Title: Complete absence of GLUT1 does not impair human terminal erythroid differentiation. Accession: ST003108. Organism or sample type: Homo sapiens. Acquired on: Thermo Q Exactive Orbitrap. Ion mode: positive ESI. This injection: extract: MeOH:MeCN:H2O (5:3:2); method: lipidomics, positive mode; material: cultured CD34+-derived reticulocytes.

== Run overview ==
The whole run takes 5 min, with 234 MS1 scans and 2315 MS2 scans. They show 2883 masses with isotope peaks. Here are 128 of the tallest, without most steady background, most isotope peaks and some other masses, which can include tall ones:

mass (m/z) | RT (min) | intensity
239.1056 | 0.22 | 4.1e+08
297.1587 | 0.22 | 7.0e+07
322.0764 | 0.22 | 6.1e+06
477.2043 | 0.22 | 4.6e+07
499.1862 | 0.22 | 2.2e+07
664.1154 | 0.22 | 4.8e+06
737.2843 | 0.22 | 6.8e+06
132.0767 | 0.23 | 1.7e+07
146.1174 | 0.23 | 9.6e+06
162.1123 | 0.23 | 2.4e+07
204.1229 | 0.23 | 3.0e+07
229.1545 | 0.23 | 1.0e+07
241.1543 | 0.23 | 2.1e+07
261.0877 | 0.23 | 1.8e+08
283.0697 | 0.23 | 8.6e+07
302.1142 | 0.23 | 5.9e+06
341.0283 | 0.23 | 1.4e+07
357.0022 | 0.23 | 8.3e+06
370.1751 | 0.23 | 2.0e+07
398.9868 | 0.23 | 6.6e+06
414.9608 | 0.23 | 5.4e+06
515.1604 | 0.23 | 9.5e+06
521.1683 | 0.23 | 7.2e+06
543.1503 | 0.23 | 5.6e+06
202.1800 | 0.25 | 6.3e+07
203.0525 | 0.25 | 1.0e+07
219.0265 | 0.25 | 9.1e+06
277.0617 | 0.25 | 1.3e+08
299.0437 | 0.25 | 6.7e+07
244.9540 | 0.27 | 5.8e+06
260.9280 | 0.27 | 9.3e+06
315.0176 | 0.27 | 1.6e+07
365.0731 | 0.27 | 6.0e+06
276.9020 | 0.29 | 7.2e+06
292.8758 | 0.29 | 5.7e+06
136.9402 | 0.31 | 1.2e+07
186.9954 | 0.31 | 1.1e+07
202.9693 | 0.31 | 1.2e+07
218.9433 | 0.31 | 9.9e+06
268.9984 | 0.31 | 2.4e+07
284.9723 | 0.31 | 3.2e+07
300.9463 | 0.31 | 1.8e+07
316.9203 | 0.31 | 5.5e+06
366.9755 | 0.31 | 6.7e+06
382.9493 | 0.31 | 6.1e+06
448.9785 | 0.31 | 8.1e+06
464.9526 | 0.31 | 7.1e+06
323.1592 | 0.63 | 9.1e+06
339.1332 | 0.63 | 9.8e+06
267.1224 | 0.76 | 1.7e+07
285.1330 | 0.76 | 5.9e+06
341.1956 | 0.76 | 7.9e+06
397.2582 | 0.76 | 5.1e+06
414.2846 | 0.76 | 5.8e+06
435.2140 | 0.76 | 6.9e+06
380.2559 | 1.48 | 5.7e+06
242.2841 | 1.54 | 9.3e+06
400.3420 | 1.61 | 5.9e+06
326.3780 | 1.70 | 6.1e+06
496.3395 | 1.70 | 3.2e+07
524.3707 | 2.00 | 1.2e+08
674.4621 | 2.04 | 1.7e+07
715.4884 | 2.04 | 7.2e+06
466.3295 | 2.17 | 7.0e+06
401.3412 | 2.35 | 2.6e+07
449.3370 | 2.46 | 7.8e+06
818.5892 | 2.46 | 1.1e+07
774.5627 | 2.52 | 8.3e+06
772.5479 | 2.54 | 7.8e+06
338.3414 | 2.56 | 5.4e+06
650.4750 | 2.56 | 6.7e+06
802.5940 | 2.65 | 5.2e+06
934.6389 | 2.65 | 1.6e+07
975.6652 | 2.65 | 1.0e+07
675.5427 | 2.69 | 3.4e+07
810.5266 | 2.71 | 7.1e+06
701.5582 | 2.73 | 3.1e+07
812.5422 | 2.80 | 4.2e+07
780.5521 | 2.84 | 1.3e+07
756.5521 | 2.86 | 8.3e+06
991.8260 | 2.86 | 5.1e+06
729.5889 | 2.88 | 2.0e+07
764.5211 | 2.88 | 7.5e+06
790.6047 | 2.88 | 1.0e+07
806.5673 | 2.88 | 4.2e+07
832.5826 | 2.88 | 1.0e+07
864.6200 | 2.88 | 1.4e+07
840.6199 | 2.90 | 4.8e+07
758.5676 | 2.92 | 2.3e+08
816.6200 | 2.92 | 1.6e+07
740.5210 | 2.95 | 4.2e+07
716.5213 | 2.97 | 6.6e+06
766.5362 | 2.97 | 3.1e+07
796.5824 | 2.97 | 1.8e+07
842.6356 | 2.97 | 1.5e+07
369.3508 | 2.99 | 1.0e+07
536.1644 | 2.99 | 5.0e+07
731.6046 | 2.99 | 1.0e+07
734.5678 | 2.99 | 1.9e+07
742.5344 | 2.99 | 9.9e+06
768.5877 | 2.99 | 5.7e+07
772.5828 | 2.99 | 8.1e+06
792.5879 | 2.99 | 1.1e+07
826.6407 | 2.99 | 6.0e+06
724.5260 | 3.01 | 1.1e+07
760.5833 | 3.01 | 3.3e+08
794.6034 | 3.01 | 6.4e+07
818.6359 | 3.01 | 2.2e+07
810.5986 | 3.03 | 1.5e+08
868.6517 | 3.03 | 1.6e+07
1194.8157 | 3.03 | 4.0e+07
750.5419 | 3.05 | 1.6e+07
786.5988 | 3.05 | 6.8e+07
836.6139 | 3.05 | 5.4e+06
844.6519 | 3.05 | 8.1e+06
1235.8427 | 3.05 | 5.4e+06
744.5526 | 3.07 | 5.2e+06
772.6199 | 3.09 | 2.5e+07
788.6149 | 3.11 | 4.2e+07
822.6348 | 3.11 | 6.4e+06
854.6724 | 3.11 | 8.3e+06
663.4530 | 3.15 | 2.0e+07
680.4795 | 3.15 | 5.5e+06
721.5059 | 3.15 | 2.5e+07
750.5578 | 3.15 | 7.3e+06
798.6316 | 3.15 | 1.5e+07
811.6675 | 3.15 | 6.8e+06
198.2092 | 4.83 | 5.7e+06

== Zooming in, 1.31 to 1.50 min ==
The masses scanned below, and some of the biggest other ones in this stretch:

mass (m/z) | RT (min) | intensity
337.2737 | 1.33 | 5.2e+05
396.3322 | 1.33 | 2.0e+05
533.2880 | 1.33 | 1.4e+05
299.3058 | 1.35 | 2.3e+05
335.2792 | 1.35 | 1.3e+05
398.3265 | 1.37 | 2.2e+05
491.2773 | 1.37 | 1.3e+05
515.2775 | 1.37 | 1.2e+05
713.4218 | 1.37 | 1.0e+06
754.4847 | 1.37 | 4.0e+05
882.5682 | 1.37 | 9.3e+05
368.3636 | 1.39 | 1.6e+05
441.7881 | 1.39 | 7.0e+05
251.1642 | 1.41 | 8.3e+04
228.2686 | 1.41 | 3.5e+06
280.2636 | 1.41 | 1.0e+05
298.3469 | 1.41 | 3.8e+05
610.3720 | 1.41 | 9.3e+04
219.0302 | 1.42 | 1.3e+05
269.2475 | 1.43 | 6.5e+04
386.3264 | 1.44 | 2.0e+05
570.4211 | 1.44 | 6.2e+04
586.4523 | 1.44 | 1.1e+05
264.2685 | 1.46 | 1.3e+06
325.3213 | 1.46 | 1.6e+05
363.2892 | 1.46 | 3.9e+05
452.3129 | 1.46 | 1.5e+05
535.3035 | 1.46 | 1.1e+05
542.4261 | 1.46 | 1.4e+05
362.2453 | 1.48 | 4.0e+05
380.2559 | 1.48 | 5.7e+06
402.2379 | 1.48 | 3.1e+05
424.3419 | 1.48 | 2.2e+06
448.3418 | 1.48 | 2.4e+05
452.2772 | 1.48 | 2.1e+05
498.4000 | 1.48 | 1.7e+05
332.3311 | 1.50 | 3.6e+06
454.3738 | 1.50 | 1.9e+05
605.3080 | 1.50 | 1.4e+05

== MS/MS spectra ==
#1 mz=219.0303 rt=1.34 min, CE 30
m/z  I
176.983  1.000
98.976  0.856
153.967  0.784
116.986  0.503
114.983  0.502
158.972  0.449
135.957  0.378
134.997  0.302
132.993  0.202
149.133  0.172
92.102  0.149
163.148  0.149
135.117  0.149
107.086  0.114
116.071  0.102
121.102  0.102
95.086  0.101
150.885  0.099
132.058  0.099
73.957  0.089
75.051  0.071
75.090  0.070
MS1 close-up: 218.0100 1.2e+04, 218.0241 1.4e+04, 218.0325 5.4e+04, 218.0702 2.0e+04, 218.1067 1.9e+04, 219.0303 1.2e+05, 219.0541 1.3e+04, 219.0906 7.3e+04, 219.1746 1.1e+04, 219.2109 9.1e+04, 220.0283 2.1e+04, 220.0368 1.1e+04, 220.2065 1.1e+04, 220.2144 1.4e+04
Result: Likely inorganic or metal-containing ion. (p = 0.80) The spectrum may be mixed.

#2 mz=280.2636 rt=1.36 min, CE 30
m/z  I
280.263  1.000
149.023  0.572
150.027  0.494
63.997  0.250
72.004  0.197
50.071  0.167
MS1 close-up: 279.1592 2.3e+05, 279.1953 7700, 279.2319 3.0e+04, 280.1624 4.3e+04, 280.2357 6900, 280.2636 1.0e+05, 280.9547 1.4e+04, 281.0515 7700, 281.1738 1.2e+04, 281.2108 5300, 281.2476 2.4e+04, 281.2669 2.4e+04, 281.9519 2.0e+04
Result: Ion formula probably C18H34NO+. Much of the strong signal is not assigned to this ion.

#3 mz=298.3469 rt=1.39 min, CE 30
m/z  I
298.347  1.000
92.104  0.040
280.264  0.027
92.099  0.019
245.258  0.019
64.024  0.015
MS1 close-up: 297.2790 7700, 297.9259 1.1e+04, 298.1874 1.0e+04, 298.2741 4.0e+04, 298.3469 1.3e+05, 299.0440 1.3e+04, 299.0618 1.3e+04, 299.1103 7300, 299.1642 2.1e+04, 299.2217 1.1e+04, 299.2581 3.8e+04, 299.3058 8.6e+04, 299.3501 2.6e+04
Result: Ion formula probably C20H44N+.

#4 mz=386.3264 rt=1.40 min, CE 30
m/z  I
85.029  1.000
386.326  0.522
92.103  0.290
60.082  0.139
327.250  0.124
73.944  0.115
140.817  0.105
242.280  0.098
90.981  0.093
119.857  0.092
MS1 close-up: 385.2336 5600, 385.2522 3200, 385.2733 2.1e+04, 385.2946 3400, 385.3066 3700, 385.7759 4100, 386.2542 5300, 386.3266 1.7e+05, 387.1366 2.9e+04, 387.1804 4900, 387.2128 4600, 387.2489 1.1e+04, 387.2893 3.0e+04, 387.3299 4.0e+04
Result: Composition C22H44NO4+; not identified further. This scan alone may not settle the call. (p = 0.97).
Peaks:
  m/z 60.082 C3H10N+
  m/z 85.029 C4H5O2+
  m/z 386.326 precursor

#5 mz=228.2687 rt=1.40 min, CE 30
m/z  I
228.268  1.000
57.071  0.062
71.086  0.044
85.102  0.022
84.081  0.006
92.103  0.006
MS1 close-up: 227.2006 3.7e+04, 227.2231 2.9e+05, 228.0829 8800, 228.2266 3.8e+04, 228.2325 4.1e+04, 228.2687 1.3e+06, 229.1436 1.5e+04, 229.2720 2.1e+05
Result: Composition C15H34N+; not identified further. (p = 1.00). Likely class: Organonitrogen compounds.
Peaks:
  m/z 57.071 C4H9+ loss of C11H25N
  m/z 71.086 C5H11+ loss of C10H23N
  m/z 85.102 C6H13+ loss of C9H21N
  m/z 228.268 precursor

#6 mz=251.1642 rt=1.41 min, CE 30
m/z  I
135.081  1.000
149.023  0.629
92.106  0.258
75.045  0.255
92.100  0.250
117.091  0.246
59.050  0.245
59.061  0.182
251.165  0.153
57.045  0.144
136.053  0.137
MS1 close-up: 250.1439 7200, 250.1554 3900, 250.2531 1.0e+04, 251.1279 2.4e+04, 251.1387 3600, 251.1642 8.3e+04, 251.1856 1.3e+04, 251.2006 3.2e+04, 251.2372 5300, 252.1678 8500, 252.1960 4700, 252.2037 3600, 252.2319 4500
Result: Ion formula probably C15H23O3+. This scan alone may not settle the call. (p = 0.85) The spectrum may be mixed.
Peaks:
  m/z 59.050 C3H7O+ loss of C12H16O2
  m/z 75.045 C3H7O2+ loss of C12H16O
  m/z 117.091 C6H13O2+ loss of C9H10O
  m/z 135.081 C9H11O+ loss of C6H12O2
  m/z 251.165 precursor

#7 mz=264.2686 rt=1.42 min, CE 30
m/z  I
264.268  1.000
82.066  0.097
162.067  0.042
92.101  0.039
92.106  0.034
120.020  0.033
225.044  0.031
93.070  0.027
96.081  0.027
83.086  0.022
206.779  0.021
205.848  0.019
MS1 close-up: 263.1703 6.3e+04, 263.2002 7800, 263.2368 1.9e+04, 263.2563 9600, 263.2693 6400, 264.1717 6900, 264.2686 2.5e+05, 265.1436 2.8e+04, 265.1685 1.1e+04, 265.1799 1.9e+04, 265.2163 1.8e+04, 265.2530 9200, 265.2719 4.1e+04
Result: Ion formula probably C18H34N+. May be an in-source fragment.

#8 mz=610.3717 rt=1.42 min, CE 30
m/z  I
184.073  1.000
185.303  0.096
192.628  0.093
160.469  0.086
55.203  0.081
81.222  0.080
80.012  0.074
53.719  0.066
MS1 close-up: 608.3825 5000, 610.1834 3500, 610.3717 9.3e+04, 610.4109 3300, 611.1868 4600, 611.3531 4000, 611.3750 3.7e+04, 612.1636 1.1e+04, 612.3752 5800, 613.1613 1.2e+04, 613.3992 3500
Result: Probably PC 21:1;O2, C29H56NO10P, as [M+H]+. This scan alone may not settle the call. (p = 0.76).
Peaks:
  m/z 184.073 C5H15NO4P+

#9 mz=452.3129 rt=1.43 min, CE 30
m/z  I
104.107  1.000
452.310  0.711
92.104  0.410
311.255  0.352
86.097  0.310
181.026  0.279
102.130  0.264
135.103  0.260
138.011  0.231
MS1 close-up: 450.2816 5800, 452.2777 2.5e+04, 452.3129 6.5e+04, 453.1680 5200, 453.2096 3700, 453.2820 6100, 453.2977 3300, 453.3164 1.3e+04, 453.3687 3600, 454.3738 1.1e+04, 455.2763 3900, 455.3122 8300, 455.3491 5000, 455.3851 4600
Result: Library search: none. Formula: undetermined. Low-mass fragments fit 104.107 C5H14NO+, 86.097 C5H12N+. Commonly read as 104.107 (choline), 86.097 (leucine or isoleucine immonium), though other structures fit.

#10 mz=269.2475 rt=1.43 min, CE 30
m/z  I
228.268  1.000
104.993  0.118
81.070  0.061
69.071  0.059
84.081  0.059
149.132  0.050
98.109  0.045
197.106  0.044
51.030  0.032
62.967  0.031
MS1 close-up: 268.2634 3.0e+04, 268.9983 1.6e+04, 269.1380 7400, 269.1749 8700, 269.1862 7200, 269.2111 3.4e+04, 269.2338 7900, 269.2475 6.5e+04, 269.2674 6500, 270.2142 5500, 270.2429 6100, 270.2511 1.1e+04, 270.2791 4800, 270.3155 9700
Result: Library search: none. Formula: undetermined. Low-mass fragments fit 81.070 C6H9+, 69.071 C5H9+. The spectrum may be mixed.

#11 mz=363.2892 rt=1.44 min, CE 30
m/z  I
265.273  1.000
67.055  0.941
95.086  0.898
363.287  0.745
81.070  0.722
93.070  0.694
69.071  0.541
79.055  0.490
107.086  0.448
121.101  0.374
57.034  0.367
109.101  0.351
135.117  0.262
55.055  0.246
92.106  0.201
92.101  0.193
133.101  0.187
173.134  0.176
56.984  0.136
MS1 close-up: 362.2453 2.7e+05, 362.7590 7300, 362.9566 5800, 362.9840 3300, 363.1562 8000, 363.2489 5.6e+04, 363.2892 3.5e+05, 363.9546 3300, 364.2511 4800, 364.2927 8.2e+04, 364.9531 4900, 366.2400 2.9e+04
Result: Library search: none. Formula: undetermined. Low-mass fragments fit 135.117 C10H15+, 133.101 C10H13+, 121.101 C9H13+, 109.101 C8H13+, 107.086 C8H11+, 95.086 C7H11+, 93.070 C7H9+, 81.070 C6H9+, 79.055 C6H7+, 69.071 C5H9+.

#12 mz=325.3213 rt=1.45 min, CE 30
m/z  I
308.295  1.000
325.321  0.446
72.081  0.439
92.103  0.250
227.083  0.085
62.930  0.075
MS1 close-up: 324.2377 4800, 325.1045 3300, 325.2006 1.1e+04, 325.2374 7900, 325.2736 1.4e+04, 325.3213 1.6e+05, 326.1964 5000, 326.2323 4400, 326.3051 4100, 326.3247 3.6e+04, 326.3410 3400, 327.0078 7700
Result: Composition C20H41N2O+; not identified further. (p = 0.98).
Peaks:
  m/z 72.081 C4H10N+
  m/z 308.295 C20H38NO+ loss of NH3
  m/z 325.321 precursor

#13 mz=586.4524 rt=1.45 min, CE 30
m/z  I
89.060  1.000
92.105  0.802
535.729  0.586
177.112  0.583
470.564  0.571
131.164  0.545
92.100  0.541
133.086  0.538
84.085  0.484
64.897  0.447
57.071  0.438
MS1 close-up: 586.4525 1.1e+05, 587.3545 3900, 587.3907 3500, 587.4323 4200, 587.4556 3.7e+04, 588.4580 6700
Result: Ion formula probably C29H64NO10+. Much of the strong signal is not assigned to this ion.

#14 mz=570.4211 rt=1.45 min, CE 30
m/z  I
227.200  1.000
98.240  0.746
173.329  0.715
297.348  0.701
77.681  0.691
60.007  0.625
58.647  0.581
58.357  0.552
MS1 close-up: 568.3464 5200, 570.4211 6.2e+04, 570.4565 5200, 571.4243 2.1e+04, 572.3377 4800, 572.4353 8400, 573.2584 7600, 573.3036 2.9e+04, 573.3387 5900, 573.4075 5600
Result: Ion formula probably C28H60NO10+. Much of the strong signal is not assigned to this ion.

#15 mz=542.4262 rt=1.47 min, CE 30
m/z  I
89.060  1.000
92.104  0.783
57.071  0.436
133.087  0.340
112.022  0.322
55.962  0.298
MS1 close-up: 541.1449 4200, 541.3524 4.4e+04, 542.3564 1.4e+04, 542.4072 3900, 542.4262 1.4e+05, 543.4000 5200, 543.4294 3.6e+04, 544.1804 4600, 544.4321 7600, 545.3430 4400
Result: Ion formula probably C27H60NO9+. (p = 0.53).
Peaks:
  m/z 57.071 C4H9+
  m/z 89.060 C4H9O2+
  m/z 133.087 C6H13O3+
Ranked candidates for C27H56O9 [M+NH4]+:
  22% CCCCCCCCCCCOCCOCCOCCOCCOCCOCCOCCOCCO
  78% other

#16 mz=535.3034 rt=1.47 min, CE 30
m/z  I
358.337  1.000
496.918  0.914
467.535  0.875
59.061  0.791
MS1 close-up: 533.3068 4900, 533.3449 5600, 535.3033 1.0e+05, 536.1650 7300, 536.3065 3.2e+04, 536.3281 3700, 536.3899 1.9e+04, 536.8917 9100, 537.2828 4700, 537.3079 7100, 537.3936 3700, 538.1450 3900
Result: Ion formula probably C26H48O9P+. This scan alone may not settle the call. Much of the strong signal is not assigned to this ion.

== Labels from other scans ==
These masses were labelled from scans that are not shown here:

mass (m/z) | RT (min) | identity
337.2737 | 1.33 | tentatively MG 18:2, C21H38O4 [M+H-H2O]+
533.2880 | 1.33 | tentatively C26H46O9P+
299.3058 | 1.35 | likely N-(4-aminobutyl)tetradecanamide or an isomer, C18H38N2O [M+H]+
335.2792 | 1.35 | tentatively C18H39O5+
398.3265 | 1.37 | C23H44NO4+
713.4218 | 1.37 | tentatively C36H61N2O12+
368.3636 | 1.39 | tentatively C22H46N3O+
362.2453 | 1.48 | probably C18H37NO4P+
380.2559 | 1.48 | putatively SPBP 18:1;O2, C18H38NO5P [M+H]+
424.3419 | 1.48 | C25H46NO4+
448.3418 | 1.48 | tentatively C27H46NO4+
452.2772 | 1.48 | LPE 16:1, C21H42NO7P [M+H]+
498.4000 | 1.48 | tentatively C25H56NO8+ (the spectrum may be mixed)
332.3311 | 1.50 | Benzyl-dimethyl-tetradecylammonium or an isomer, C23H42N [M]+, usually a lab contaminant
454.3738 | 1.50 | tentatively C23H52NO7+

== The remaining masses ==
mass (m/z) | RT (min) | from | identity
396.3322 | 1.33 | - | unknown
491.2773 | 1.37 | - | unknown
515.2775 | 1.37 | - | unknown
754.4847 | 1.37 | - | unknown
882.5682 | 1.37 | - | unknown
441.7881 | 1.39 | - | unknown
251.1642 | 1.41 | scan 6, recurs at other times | tentatively C15H23O3+ (the spectrum may be mixed) (perhaps background, or a peak's tail)
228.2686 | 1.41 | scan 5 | C15H34N+
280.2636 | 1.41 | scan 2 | tentatively C18H34NO+ (the spectrum may be mixed)
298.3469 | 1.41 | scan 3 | tentatively C20H44N+
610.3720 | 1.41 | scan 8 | likely PC 21:1;O2, C29H56NO10P [M+H]+
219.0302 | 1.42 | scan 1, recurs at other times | probably an inorganic or metal-containing ion (perhaps background, or a peak's tail)
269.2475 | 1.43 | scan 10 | unknown
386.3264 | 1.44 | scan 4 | probably C22H44NO4+
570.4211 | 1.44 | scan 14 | tentatively C28H60NO10+ (the spectrum may be mixed)
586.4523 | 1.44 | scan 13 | tentatively C29H64NO10+ (the spectrum may be mixed)
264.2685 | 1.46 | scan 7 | tentatively C18H34N+
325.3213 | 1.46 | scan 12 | C20H41N2O+
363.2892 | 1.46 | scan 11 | unknown
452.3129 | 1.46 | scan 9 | unknown
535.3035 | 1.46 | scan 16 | tentatively C26H48O9P+ (the spectrum may be mixed)
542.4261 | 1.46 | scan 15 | tentatively C27H60NO9+
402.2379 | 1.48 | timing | probably [M+Na]+ of the molecule that gives 380.2559 (putatively SPBP 18:1;O2)
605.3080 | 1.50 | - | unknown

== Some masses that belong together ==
- At 1.48 min, 2 masses probably come from one molecule, putatively SPBP 18:1;O2 (C18H38NO5P): 380.2559 [M+H]+ and 402.2379 [M+Na]+.